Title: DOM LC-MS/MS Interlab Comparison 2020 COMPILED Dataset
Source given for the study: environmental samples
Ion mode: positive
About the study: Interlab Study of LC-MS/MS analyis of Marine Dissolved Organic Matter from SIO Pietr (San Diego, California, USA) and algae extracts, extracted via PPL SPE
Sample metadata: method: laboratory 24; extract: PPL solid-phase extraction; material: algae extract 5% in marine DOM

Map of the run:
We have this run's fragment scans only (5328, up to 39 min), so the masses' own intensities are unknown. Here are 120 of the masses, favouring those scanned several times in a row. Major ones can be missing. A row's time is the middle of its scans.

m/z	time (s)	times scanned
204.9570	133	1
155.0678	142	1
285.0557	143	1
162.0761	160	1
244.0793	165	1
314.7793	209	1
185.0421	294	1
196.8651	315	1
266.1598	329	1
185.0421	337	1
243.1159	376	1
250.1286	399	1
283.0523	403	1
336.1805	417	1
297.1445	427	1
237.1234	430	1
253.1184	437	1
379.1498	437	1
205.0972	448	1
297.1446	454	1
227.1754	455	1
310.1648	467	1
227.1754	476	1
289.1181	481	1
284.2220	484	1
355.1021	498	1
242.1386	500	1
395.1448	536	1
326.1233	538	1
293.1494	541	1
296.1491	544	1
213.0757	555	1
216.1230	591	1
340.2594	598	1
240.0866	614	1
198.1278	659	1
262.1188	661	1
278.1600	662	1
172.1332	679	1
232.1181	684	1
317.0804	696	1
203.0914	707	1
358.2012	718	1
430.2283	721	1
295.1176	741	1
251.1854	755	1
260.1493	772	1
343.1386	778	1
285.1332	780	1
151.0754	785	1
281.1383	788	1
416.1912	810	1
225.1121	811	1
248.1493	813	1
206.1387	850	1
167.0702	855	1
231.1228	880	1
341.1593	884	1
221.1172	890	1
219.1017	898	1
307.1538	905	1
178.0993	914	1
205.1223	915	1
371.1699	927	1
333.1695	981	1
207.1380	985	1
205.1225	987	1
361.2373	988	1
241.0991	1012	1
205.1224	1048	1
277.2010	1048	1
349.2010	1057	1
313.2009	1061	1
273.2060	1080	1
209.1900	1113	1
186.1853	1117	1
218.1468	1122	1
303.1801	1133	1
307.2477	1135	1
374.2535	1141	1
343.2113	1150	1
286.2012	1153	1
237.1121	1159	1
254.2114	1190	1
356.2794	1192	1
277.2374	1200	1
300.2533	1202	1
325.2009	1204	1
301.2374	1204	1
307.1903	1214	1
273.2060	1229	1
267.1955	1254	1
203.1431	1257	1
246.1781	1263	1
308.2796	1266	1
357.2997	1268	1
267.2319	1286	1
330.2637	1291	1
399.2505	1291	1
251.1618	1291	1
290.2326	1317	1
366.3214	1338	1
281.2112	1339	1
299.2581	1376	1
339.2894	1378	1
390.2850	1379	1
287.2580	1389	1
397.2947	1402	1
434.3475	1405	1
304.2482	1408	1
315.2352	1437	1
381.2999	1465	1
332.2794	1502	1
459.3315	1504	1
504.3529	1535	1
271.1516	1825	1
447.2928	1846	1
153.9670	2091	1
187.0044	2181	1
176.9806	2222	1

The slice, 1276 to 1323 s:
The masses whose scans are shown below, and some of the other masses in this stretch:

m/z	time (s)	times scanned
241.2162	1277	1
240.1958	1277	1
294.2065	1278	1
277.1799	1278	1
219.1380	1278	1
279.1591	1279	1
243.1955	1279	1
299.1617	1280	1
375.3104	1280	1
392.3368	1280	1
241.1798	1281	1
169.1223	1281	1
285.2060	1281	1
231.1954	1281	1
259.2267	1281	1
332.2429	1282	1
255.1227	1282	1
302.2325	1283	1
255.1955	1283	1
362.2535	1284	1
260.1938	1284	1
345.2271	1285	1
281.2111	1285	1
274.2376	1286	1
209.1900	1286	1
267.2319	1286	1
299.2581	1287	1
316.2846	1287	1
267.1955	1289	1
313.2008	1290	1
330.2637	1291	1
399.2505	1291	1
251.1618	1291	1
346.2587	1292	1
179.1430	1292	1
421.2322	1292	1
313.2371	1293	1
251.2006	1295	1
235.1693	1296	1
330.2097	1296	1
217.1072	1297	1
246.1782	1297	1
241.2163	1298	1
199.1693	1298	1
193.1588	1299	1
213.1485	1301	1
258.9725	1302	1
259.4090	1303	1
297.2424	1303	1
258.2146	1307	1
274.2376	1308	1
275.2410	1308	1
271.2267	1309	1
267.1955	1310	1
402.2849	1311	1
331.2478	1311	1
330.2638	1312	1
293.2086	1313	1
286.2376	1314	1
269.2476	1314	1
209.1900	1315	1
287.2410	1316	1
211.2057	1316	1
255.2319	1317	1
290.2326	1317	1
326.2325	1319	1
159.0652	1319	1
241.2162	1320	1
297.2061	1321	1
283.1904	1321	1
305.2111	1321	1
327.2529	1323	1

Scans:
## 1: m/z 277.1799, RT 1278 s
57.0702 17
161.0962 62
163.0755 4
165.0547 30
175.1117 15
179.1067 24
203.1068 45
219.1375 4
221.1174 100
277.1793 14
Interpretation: Composition C17H25O3+; not identified further. (p = 1.00).
Annotated peaks:
- 57.0702 C4H9+
- 161.0962 C11H13O+ loss of C6H12O2
- 163.0755 C10H11O2+ loss of C7H14O
- 165.0547 C9H9O3+ loss of C8H16
- 175.1117 C12H15O+ loss of C5H10O2
- 179.1067 C11H15O2+ loss of C6H10O
- 203.1068 C13H15O2+ loss of C4H10O
- 219.1375 C14H19O2+ loss of C3H6O
- 221.1174 C13H17O3+ loss of C4H8
- 277.1793 C17H25O3+ precursor

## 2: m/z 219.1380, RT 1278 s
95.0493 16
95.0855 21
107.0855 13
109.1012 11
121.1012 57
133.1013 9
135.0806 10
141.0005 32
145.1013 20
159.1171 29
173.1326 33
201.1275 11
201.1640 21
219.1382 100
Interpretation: Composition C14H19O2+; not identified further. (p = 0.99).
Annotated peaks:
- 95.0493 C6H7O+ loss of C8H12O
- 95.0855 C7H11+ loss of C7H8O2
- 107.0855 C8H11+ loss of C6H8O2
- 109.1012 C8H13+ loss of C6H6O2
- 121.1012 C9H13+ loss of C5H6O2
- 133.1013 C10H13+ loss of C4H6O2
- 135.0806 C9H11O+ loss of C5H8O
- 145.1013 C11H13+ loss of C3H6O2
- 159.1171 C12H15+ loss of C2H4O2
- 173.1326 C13H17+ loss of CH2O2
- 201.1275 C14H17O+ loss of H2O
- 219.1382 C14H19O2+ precursor

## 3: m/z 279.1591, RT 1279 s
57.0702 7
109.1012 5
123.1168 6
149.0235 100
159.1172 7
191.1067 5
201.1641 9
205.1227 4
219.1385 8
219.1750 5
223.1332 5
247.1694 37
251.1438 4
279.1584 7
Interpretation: Ion C16H23O4+, likely [M+H]+ of C16H22O4; structure open. (p = 1.00). Class: Benzene and substituted derivatives.
Annotated peaks:
- 57.0702 C4H9+
- 109.1012 C8H13+ loss of C8H10O4
- 123.1168 C9H15+ loss of C7H8O4
- 149.0235 C8H5O3+ loss of C8H18O
- 159.1172 C12H15+ loss of C4H8O4
- 191.1067 C12H15O2+ loss of C4H8O2
- 201.1641 C15H21+ loss of CH2O4
- 205.1227 C13H17O2+ loss of C3H6O2
- 219.1385 C14H19O2+ loss of C2H4O2
- 223.1332 C13H19O3+ loss of C3H4O
- 279.1584 C16H23O4+ precursor

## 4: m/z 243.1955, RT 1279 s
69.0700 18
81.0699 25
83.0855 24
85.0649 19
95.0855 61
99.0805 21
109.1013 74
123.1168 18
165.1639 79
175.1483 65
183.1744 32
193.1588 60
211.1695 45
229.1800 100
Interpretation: Ion C14H27O3+, likely [M+H]+ of C14H26O3; structure open. (p = 0.99).
Ranked candidates for C14H26O3 [M+H]+:
- methyl 11-oxotridecanoate, CCC(=O)CCCCCCCCCC(=O)OC (0.14)
- not listed (0.86)
Annotated peaks:
- 69.0700 C5H9+ loss of C9H18O3
- 81.0699 C6H9+ loss of C8H18O3
- 83.0855 C6H11+ loss of C8H16O3
- 85.0649 C5H9O+ loss of C9H18O2
- 95.0855 C7H11+ loss of C7H16O3
- 99.0805 C6H11O+ loss of C8H16O2
- 109.1013 C8H13+ loss of C6H14O3
- 123.1168 C9H15+ loss of C5H12O3
- 165.1639 C12H21+ loss of C2H6O3
- 175.1483 C13H19+
- 183.1744 C12H23O+ loss of C2H4O2
- 193.1588 C13H21O+
- 211.1695 C13H23O2+ loss of CH4O
- 229.1800 C13H25O3+ loss of CH2

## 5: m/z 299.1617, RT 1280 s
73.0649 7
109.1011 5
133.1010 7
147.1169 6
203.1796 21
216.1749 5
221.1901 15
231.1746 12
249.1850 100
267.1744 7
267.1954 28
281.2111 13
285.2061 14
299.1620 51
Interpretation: Composition C17H24NaO3+; not identified further. Another ion of the same compound would help confirm this. Some main peaks are unassigned, so the spectrum may be mixed.

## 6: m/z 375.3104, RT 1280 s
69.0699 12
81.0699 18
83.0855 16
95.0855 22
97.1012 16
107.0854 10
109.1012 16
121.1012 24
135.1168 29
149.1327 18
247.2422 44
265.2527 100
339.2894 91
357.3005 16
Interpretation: Likely the lipid MG 18:0;O (C21H42O5, [M+H]+). (p = 0.87).
Annotated peaks:
- 69.0699 C5H9+
- 81.0699 C6H9+
- 83.0855 C6H11+
- 95.0855 C7H11+
- 97.1012 C7H13+
- 107.0854 C8H11+
- 109.1012 C8H13+
- 121.1012 C9H13+
- 135.1168 C10H15+
- 149.1327 C11H17+
- 247.2422 C18H31+
- 265.2527 C18H33O+
- 339.2894 C21H39O3+ loss of 2 H2O
- 357.3005 C21H41O4+ loss of H2O

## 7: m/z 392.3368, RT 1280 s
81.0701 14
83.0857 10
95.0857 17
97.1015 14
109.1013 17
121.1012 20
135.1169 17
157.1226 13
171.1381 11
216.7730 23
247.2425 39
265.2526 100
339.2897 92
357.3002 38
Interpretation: Appears at about the same time as scan 6, and the two masses fit one molecule, C21H42O5, as [M+H]+ there and [M+NH4]+ here. Likely the lipid MG 18:0;O (C21H42O5, [M+NH4]+). (p = 0.85).
Annotated peaks:
- 81.0701 C6H9+
- 83.0857 C6H11+
- 95.0857 C7H11+
- 97.1015 C7H13+
- 109.1013 C8H13+
- 121.1012 C9H13+
- 135.1169 C10H15+
- 157.1226 C9H17O2+
- 171.1381 C10H19O2+
- 247.2425 C18H31+
- 265.2526 C18H33O+
- 339.2897 C21H39O3+ loss of 2 H2O + NH3
- 357.3002 C21H41O4+ loss of H2O + NH3

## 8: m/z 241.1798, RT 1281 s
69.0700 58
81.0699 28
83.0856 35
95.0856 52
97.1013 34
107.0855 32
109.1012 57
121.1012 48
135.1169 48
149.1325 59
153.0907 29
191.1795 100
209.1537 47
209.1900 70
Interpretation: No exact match. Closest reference: FA 14:1 ([M+H]+ 227.2006), shifted by +13.9793 (+O -H2). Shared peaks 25, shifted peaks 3. So [M+H]+ of C14H24O3. The link is tentative.
Annotated peaks:
- 69.0700 C5H9+ loss of C9H16O3
- 81.0699 C6H9+ loss of C8H16O3
- 83.0856 C6H11+ loss of C8H14O3
- 95.0856 C7H11+ loss of C7H14O3
- 97.1013 C7H13+ loss of C7H12O3
- 107.0855 C8H11+ loss of C6H14O3
- 109.1012 C8H13+ loss of C6H12O3
- 121.1012 C9H13+ loss of C5H12O3
- 135.1169 C10H15+ loss of C4H10O3
- 149.1325 C11H17+ loss of C3H8O3
- 153.0907 C9H13O2+ loss of C5H12O

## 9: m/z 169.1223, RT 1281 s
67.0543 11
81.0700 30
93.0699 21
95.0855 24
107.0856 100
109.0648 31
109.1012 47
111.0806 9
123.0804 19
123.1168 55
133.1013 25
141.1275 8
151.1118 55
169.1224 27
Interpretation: Composition C10H17O2+; not identified further. (p = 1.00).
Annotated peaks:
- 67.0543 C5H7+ loss of C5H10O2
- 81.0700 C6H9+ loss of C4H8O2
- 93.0699 C7H9+ loss of C3H8O2
- 95.0855 C7H11+ loss of C3H6O2
- 107.0856 C8H11+ loss of C2H6O2
- 109.0648 C7H9O+ loss of C3H8O
- 109.1012 C8H13+ loss of C2H4O2
- 111.0806 C7H11O+ loss of C3H6O
- 123.0804 C8H11O+ loss of C2H6O
- 123.1168 C9H15+ loss of CH2O2
- 133.1013 C10H13+ loss of 2 H2O
- 141.1275 C9H17O+ loss of CO
- 151.1118 C10H15O+ loss of H2O
- 169.1224 C10H17O2+ precursor

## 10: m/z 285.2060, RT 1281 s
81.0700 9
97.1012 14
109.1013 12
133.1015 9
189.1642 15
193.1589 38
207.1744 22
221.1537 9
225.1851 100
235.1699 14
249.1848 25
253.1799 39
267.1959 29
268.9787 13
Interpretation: Ion C16H29O4+, likely [M+H]+ of C16H28O4; structure open. (p = 0.71).
Annotated peaks:
- 81.0700 C6H9+
- 97.1012 C7H13+ loss of C9H16O4
- 109.1013 C8H13+ loss of C8H16O4
- 133.1015 C10H13+
- 189.1642 C14H21+
- 193.1589 C13H21O+ loss of C3H8O3
- 207.1744 C14H23O+ loss of C2H6O3
- 221.1537 C14H21O2+
- 225.1851 C14H25O2+ loss of C2H4O2
- 235.1699 C15H23O2+
- 249.1848 C16H25O2+ loss of 2 H2O
- 253.1799 C15H25O3+ loss of CH4O
- 267.1959 C16H27O3+ loss of H2O

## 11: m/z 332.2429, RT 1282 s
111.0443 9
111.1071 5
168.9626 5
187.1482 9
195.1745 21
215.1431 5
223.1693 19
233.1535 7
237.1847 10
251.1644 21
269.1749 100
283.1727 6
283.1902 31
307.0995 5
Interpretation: Ion C17H34NO5+, likely [M+NH4]+ of C17H30O5; structure open. (p = 0.94).
Annotated peaks:
- 111.0443 C6H7O2+
- 187.1482 C14H19+
- 195.1745 C13H23O+ loss of C4H11NO4
- 215.1431 C15H19O+
- 223.1693 C14H23O2+
- 233.1535 C15H21O2+
- 237.1847 C15H25O2+
- 251.1644 C15H23O3+
- 269.1749 C15H25O4+
- 283.1902 C16H27O4+

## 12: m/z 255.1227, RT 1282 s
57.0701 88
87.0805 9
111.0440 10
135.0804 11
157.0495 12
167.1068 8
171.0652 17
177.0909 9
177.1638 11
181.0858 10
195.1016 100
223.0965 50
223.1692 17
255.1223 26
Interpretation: Ion C13H19O5+, likely [M+H]+ of C13H18O5; structure open. (p = 0.93).
Annotated peaks:
- 57.0701 C4H9+ loss of C9H10O5
- 87.0805 C5H11O+ loss of C8H8O4
- 111.0440 C6H7O2+ loss of C7H12O3
- 135.0804 C9H11O+ loss of C4H8O4
- 157.0495 C7H9O4+ loss of C6H10O
- 167.1068 C10H15O2+ loss of C3H4O3
- 171.0652 C8H11O4+ loss of C5H8O
- 177.0909 C11H13O2+ loss of C2H6O3
- 181.0858 C10H13O3+ loss of C3H6O2
- 195.1016 C11H15O3+ loss of C2H4O2
- 223.0965 C12H15O4+ loss of CH4O
- 255.1223 C13H19O5+ precursor

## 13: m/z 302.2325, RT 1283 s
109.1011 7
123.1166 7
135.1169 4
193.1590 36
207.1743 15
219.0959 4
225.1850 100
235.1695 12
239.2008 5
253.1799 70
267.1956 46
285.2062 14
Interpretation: Composition C16H32NO4+; not identified further. (p = 1.00).
Annotated peaks:
- 109.1011 C8H13+ loss of C8H19NO4
- 123.1166 C9H15+ loss of C7H17NO4
- 135.1169 C10H15+
- 193.1590 C13H21O+
- 207.1743 C14H23O+
- 225.1850 C14H25O2+ loss of C2H7NO2
- 235.1695 C15H23O2+
- 239.2008 C15H27O2+ loss of CH5NO2
- 253.1799 C15H25O3+
- 267.1956 C16H27O3+ loss of H2O + NH3
- 285.2062 C16H29O4+ loss of NH3

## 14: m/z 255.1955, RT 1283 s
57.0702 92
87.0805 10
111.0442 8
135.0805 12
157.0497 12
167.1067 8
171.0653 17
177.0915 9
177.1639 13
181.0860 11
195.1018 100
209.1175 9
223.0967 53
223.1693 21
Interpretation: Composition C15H27O3+; not identified further. Some main peaks are unassigned, so the spectrum may be mixed.

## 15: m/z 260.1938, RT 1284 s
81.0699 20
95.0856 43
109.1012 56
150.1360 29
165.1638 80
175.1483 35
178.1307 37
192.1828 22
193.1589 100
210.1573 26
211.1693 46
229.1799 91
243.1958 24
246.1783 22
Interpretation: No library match. Formula: undetermined.

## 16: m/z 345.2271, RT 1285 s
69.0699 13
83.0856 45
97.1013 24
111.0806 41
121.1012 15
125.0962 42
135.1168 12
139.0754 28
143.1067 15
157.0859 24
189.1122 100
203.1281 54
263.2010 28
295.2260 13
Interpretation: Ion C18H33O6+, likely [M+H]+ of C18H32O6; structure open. (p = 0.87).
Annotated peaks:
- 69.0699 C5H9+
- 83.0856 C6H11+
- 97.1013 C7H13+
- 111.0806 C7H11O+
- 121.1012 C9H13+
- 125.0962 C8H13O+
- 135.1168 C10H15+
- 139.0754 C8H11O2+
- 143.1067 C8H15O2+
- 157.0859 C8H13O3+ loss of C10H20O3
- 189.1122 C9H17O4+ loss of C9H16O2
- 203.1281 C10H19O4+ loss of C8H14O2
- 263.2010 C17H27O2+

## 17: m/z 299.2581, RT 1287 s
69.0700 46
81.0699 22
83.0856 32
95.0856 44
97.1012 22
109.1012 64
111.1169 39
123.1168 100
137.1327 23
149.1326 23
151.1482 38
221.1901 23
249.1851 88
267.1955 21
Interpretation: Ion C18H35O3+, likely [M+H]+ of C18H34O3; structure open. (p = 0.87).
Annotated peaks:
- 69.0700 C5H9+
- 81.0699 C6H9+
- 83.0856 C6H11+
- 95.0856 C7H11+
- 97.1012 C7H13+
- 109.1012 C8H13+ loss of C10H22O3
- 111.1169 C8H15+ loss of C10H20O3
- 123.1168 C9H15+ loss of C9H20O3
- 137.1327 C10H17+ loss of C8H18O3
- 149.1326 C11H17+
- 151.1482 C11H19+ loss of C7H16O3
- 221.1901 C15H25O+

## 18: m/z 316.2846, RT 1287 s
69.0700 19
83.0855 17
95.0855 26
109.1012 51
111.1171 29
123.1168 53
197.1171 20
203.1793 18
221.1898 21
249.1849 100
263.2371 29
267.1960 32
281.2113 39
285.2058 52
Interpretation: Elutes with scan 17, and the two masses fit one molecule, C18H34O3, as [M+H]+ there and [M+NH4]+ here. That would make the ion C18H38NO3+.
Annotated peaks:
- 69.0700 C5H9+
- 83.0855 C6H11+
- 95.0855 C7H11+
- 109.1012 C8H13+
- 111.1171 C8H15+
- 123.1168 C9H15+
- 203.1793 C15H23+
- 221.1898 C15H25O+
- 263.2371 C18H31O+ loss of 2 H2O + NH3

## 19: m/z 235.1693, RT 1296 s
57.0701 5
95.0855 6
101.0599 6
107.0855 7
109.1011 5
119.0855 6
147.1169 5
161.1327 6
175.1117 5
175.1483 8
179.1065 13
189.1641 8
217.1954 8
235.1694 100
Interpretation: Ion C15H23O2+, likely [M+H]+ of C15H22O2; structure open. (p = 0.84).
Ranked candidates for C15H22O2 [M+H]+:
- Valerenic acid, CC(=CC1CCC(C)C2CCC(C)=C12)C(=O)O (0.45)
- not listed (0.55)
Annotated peaks:
- 57.0701 C4H9+ loss of C11H14O2
- 95.0855 C7H11+ loss of C8H12O2
- 101.0599 C5H9O2+ loss of C10H14
- 107.0855 C8H11+ loss of C7H12O2
- 109.1011 C8H13+ loss of C7H10O2
- 119.0855 C9H11+ loss of C6H12O2
- 147.1169 C11H15+ loss of C4H8O2
- 161.1327 C12H17+ loss of C3H6O2
- 175.1117 C12H15O+ loss of C3H8O
- 175.1483 C13H19+ loss of C2H4O2
- 179.1065 C11H15O2+ loss of C4H8
- 189.1641 C14H21+ loss of CH2O2
- 235.1694 C15H23O2+ precursor

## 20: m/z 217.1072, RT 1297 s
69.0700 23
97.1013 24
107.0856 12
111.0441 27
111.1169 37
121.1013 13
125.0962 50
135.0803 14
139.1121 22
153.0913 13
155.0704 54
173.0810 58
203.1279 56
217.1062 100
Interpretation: Ion C10H17O5+, likely [M+H]+ of C10H16O5; structure open. (p = 0.78).
Ranked candidates:
- Lactone G (AA-DEG), O=C1CCCCC(=O)OCCOCCO1 as [M+H]+ (0.12)
- bis(2-hydroxyethyl) hexanedioate, O=C(CCCCC(=O)OCCO)OCCO as [M+H-H2O]+ (0.05)
- 6-[2-(2-hydroxyethoxy)ethoxy]-6-oxohexanoic acid, O=C(O)CCCCC(=O)OCCOCCO as [M+H-H2O]+ (0.04)
- not listed (0.79)
Annotated peaks:
- 69.0700 C5H9+ loss of C5H8O5
- 97.1013 C7H13+ loss of C3H4O5
- 107.0856 C8H11+ loss of C2H6O5
- 111.0441 C6H7O2+ loss of C4H10O3
- 111.1169 C8H15+ loss of C2H2O5
- 121.1013 C9H13+ loss of CH4O5
- 125.0962 C8H13O+ loss of C2H4O4
- 135.0803 C9H11O+
- 139.1121 C9H15O+ loss of CH2O4
- 153.0913 C9H13O2+ loss of CH2O2 + H2O
- 155.0704 C8H11O3+ loss of C2H6O2
- 173.0810 C8H13O4+ loss of C2H4O
- 217.1062 C10H17O5+ precursor

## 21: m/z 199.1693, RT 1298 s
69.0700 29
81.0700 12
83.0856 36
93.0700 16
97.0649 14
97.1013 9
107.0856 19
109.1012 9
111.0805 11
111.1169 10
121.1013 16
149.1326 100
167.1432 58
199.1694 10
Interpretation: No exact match. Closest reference: Dodecanedioic acid, O=C(O)CCCCCCCCCCC(=O)O ([M+H]+ 231.1591), shifted by -31.9898 (-O2). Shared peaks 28, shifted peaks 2. Likely C12H22O2, observed as [M+H]+. Probably two oxygens fewer; the site is not known. The scaffold is a hypothesis.
Annotated peaks:
- 69.0700 C5H9+ loss of C7H14O2
- 81.0700 C6H9+ loss of C6H14O2
- 83.0856 C6H11+ loss of C6H12O2
- 93.0700 C7H9+
- 97.0649 C6H9O+ loss of C6H14O
- 97.1013 C7H13+ loss of C5H10O2
- 107.0856 C8H11+
- 109.1012 C8H13+ loss of C4H10O2
- 111.0805 C7H11O+ loss of C5H12O
- 121.1013 C9H13+
- 149.1326 C11H17+
- 167.1432 C11H19O+ loss of CH4O
- 199.1694 C12H23O2+ precursor

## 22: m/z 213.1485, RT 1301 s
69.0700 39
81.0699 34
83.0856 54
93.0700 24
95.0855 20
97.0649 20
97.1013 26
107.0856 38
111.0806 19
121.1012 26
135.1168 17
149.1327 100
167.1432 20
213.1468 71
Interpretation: [M+H-H2O]+, C12H22O4, O=C(O)CCCCCCCCCCC(=O)O, Dodecanedioic acid [level 2] Branching and double-bond position are not determined by this spectrum. Compound class: Lipids and lipid-like molecules > Fatty Acyls.
Annotated peaks:
- 69.0700 C5H9+ loss of C7H12O3
- 81.0699 C6H9+ loss of C6H12O3
- 83.0856 C6H11+ loss of C6H10O3
- 93.0700 C7H9+ loss of C5H12O3
- 95.0855 C7H11+ loss of C5H10O3
- 97.0649 C6H9O+ loss of C6H12O2
- 97.1013 C7H13+ loss of C5H8O3
- 107.0856 C8H11+ loss of C4H10O3
- 111.0806 C7H11O+ loss of C5H10O2
- 121.1012 C9H13+ loss of C3H8O3
- 135.1168 C10H15+ loss of C2H6O3
- 149.1327 C11H17+ loss of CH2O2 + H2O
- 167.1432 C11H19O+ loss of CH2O2
- 213.1468 C12H21O3+ precursor

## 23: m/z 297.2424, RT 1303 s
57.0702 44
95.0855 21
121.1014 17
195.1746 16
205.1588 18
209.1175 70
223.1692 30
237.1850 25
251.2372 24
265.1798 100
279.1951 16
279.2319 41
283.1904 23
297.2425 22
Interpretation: Composition C18H33O3+; not identified further. (p = 0.91).
Annotated peaks:
- 57.0702 C4H9+
- 95.0855 C7H11+
- 121.1014 C9H13+ loss of C9H20O3
- 195.1746 C13H23O+ loss of C5H10O2
- 223.1692 C14H23O2+ loss of C4H10O
- 237.1850 C15H25O2+ loss of C3H8O
- 251.2372 C17H31O+ loss of CH2O2
- 279.2319 C18H31O2+ loss of H2O
- 297.2425 C18H33O3+ precursor

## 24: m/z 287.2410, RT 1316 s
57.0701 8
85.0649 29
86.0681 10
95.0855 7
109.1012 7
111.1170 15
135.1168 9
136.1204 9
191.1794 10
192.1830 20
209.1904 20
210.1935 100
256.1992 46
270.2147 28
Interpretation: Composition C16H32NO3+; not identified further. What was isolated is the M+1 isotope of that ion.

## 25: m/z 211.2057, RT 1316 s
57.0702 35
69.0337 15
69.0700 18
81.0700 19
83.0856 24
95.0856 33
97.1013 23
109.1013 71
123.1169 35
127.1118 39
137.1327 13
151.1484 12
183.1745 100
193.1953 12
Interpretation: Composition C14H27O+; not identified further. (p = 1.00).
Annotated peaks:
- 57.0702 C4H9+ loss of C10H18O
- 69.0337 C4H5O+ loss of C10H22
- 69.0700 C5H9+ loss of C9H18O
- 81.0700 C6H9+ loss of C8H18O
- 83.0856 C6H11+ loss of C8H16O
- 95.0856 C7H11+ loss of C7H16O
- 97.1013 C7H13+ loss of C7H14O
- 109.1013 C8H13+ loss of C6H14O
- 123.1169 C9H15+ loss of C5H12O
- 127.1118 C8H15O+ loss of C6H12
- 137.1327 C10H17+ loss of C4H10O
- 151.1484 C11H19+ loss of C3H8O
- 183.1745 C12H23O+ loss of C2H4
- 193.1953 C14H25+ loss of H2O

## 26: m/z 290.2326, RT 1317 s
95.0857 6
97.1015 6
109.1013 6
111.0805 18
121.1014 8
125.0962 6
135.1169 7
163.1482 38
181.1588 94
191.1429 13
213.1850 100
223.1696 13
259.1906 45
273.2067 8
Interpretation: Ion C15H32NO4+, likely [M+NH4]+ of C15H28O4; structure open. (p = 0.98). Class: Fatty Acyls.
Ranked candidates for C15H28O4 [M+NH4]+:
- dimethyl 2-methyldodecanedioate, COC(=O)CCCCCCCCCC(C)C(=O)OC (0.06)
- dimethyl 2,4,6,8-tetramethylnonanedioate, COC(=O)C(C)CC(C)CC(C)CC(C)C(=O)OC (0.05)
- not listed (0.89)
Annotated peaks:
- 95.0857 C7H11+
- 97.1015 C7H13+ loss of C8H19NO4
- 109.1013 C8H13+
- 111.0805 C7H11O+
- 121.1014 C9H13+
- 125.0962 C8H13O+
- 135.1169 C10H15+
- 163.1482 C12H19+
- 181.1588 C12H21O+
- 191.1429 C13H19O+
- 213.1850 C13H25O2+ loss of C2H7NO2
- 223.1696 C14H23O2+
- 259.1906 C14H27O4+ loss of CH5N
- 273.2067 C15H29O4+ loss of NH3

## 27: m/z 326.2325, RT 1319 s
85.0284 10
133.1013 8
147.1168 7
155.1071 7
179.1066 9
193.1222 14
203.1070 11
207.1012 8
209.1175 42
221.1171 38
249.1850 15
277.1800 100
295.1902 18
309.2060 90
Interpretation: Ion C18H32NO4+, likely [M+NH4]+ of C18H28O4; structure open. (p = 0.96).
Annotated peaks:
- 85.0284 C4H5O2+
- 133.1013 C10H13+ loss of C8H19NO4
- 147.1168 C11H15+ loss of C7H17NO4
- 155.1071 C9H15O2+ loss of C9H17NO2
- 179.1066 C11H15O2+ loss of C7H17NO2
- 193.1222 C12H17O2+ loss of C6H15NO2
- 209.1175 C12H17O3+ loss of C6H15NO
- 249.1850 C16H25O2+ loss of C2H7NO2
- 277.1800 C17H25O3+
- 295.1902 C17H27O4+ loss of CH5N
- 309.2060 C18H29O4+ loss of NH3

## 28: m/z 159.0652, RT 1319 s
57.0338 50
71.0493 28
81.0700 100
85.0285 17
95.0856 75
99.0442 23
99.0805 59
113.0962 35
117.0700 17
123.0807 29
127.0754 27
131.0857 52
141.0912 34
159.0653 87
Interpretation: Ion C7H11O4+, likely [M+H]+ of C7H10O4; structure open.

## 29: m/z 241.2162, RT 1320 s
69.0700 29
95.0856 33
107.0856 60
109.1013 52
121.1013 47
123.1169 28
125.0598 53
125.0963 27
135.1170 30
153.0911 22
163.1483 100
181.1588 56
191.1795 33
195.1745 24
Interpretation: Ion C15H29O2+, likely [M+H]+ of C15H28O2; structure open. (p = 0.92).
Annotated peaks:
- 69.0700 C5H9+ loss of C10H20O2
- 95.0856 C7H11+ loss of C8H18O2
- 107.0856 C8H11+
- 109.1013 C8H13+ loss of C7H16O2
- 121.1013 C9H13+
- 123.1169 C9H15+ loss of C6H14O2
- 125.0963 C8H13O+ loss of C7H16O
- 163.1483 C12H19+
- 181.1588 C12H21O+ loss of C3H8O
- 191.1795 C14H23+
- 195.1745 C13H23O+ loss of C2H6O

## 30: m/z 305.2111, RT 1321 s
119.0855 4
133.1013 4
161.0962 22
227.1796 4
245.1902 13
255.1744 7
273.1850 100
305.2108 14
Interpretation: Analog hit: Butaprost | CCCC1(C(O)CC=CC2C(O)CC(=O)C2CCCCCCC(=O)OC)CCC1 | [M+H-2H2O]+ | delta -68.0626 | -C5H8. (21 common, 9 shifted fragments) That gives C19H29O3+. The link is tentative.
Annotated peaks:
- 119.0855 C9H11+ loss of C10H18O3
- 133.1013 C10H13+ loss of C9H16O3
- 161.0962 C11H13O+ loss of C8H16O2
- 227.1796 C17H23+ loss of C2H6O3
- 245.1902 C17H25O+ loss of C2H4O2
- 255.1744 C18H23O+
- 273.1850 C18H25O2+ loss of CH4O
- 305.2108 C19H29O3+ precursor

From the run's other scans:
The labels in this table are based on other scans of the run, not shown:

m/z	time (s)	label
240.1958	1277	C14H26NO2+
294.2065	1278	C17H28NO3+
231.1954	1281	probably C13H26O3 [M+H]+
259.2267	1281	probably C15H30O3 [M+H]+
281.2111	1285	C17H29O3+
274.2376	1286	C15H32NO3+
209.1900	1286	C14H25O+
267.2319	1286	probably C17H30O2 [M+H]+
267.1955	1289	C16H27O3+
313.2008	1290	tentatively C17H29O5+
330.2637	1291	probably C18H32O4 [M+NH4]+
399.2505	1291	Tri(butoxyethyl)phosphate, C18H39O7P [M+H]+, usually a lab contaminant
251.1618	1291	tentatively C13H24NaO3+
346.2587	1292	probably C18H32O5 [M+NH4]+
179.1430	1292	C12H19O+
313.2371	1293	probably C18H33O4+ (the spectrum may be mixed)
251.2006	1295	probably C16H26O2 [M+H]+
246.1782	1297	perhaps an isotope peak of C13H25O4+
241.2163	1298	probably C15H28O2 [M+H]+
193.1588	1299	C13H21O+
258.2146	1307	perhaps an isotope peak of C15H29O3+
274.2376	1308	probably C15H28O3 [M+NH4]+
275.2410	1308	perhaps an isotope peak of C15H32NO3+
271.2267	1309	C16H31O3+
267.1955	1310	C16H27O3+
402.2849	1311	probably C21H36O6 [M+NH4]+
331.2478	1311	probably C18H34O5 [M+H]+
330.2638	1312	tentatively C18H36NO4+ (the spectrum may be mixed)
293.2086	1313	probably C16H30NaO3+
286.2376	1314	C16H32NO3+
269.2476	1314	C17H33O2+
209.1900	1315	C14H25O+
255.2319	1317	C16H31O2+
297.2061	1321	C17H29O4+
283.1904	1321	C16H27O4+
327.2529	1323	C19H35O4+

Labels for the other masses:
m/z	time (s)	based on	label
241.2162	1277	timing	probably [M+H-H2O]+ of the molecule that gives 259.2267 (C15H30O3)
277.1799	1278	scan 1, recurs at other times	C17H25O3+ (perhaps background, or a peak's tail)
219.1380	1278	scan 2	C14H19O2+
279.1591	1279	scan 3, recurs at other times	probably C16H22O4 [M+H]+ (perhaps background, or a peak's tail)
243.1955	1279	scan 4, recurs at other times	probably C14H26O3 [M+H]+ (perhaps background, or a peak's tail)
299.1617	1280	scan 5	probably C17H24NaO3+ (the spectrum may be mixed)
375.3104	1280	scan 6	likely MG 18:0;O, C21H42O5 [M+H]+
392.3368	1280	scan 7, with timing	probably [M+NH4]+ of the molecule that gives 375.3104 (likely MG 18:0;O)
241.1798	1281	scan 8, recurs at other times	probably C14H24O3 [M+H]+ (perhaps background, or a peak's tail)
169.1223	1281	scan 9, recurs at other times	C10H17O2+ (perhaps background, or a peak's tail)
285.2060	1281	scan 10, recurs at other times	probably C16H28O4 [M+H]+ (perhaps background, or a peak's tail)
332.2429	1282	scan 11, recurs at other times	probably C17H30O5 [M+NH4]+ (perhaps background, or a peak's tail)
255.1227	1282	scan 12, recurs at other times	probably C13H18O5 [M+H]+ (perhaps background, or a peak's tail)
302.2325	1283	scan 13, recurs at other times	C16H32NO4+ (perhaps background, or a peak's tail)
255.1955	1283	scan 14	probably C15H27O3+ (the spectrum may be mixed)
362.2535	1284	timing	probably [M+NH4]+ of the molecule that gives 345.2271 (C18H32O6)
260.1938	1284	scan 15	unlabelled
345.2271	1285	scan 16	probably C18H32O6 [M+H]+
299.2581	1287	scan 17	probably C18H34O3 [M+H]+
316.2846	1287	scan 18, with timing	probably [M+NH4]+ of the molecule that gives 299.2581 (C18H34O3)
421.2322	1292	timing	probably [M+Na]+ of the molecule that gives 399.2505 (Tri(butoxyethyl)phosphate), usually a lab contaminant
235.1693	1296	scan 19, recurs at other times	probably C15H22O2 [M+H]+ (perhaps background, or a peak's tail)
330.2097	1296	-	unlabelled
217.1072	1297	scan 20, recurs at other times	probably C10H16O5 [M+H]+ (perhaps background, or a peak's tail)
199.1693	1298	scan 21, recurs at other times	probably C12H22O2 [M+H]+ (perhaps background, or a peak's tail)
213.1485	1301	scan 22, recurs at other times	putatively Dodecanedioic acid or an isomer, C12H22O4 [M+H-H2O]+ (perhaps background, or a peak's tail)
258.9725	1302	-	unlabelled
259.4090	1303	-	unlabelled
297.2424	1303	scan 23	C18H33O3+
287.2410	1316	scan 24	perhaps an isotope peak of C16H32NO3+
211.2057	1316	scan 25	C14H27O+
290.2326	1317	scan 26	probably C15H28O4 [M+NH4]+
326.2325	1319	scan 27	probably C18H28O4 [M+NH4]+
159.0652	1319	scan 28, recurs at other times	probably C7H10O4 [M+H]+ (perhaps background, or a peak's tail)
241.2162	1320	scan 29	probably C15H28O2 [M+H]+
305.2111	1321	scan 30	C19H29O3+

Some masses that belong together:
- At 1280 s, 2 masses probably come from one molecule, likely MG 18:0;O (C21H42O5): 375.3104 [M+H]+ and 392.3368 [M+NH4]+.
- At 1281 s, 2 masses probably come from one molecule, C15H30O3: 259.2267 [M+H]+ and 241.2162 [M+H-H2O]+.
- At 1285 s, 2 masses probably come from one molecule, C18H32O6: 345.2271 [M+H]+ and 362.2535 [M+NH4]+.
- At 1287 s, 2 masses probably come from one molecule, C18H34O3: 299.2581 [M+H]+ and 316.2846 [M+NH4]+.
- At 1291 s, 2 masses probably come from one molecule, Tri(butoxyethyl)phosphate (C18H39O7P), usually a lab contaminant: 399.2505 [M+H]+ and 421.2322 [M+Na]+.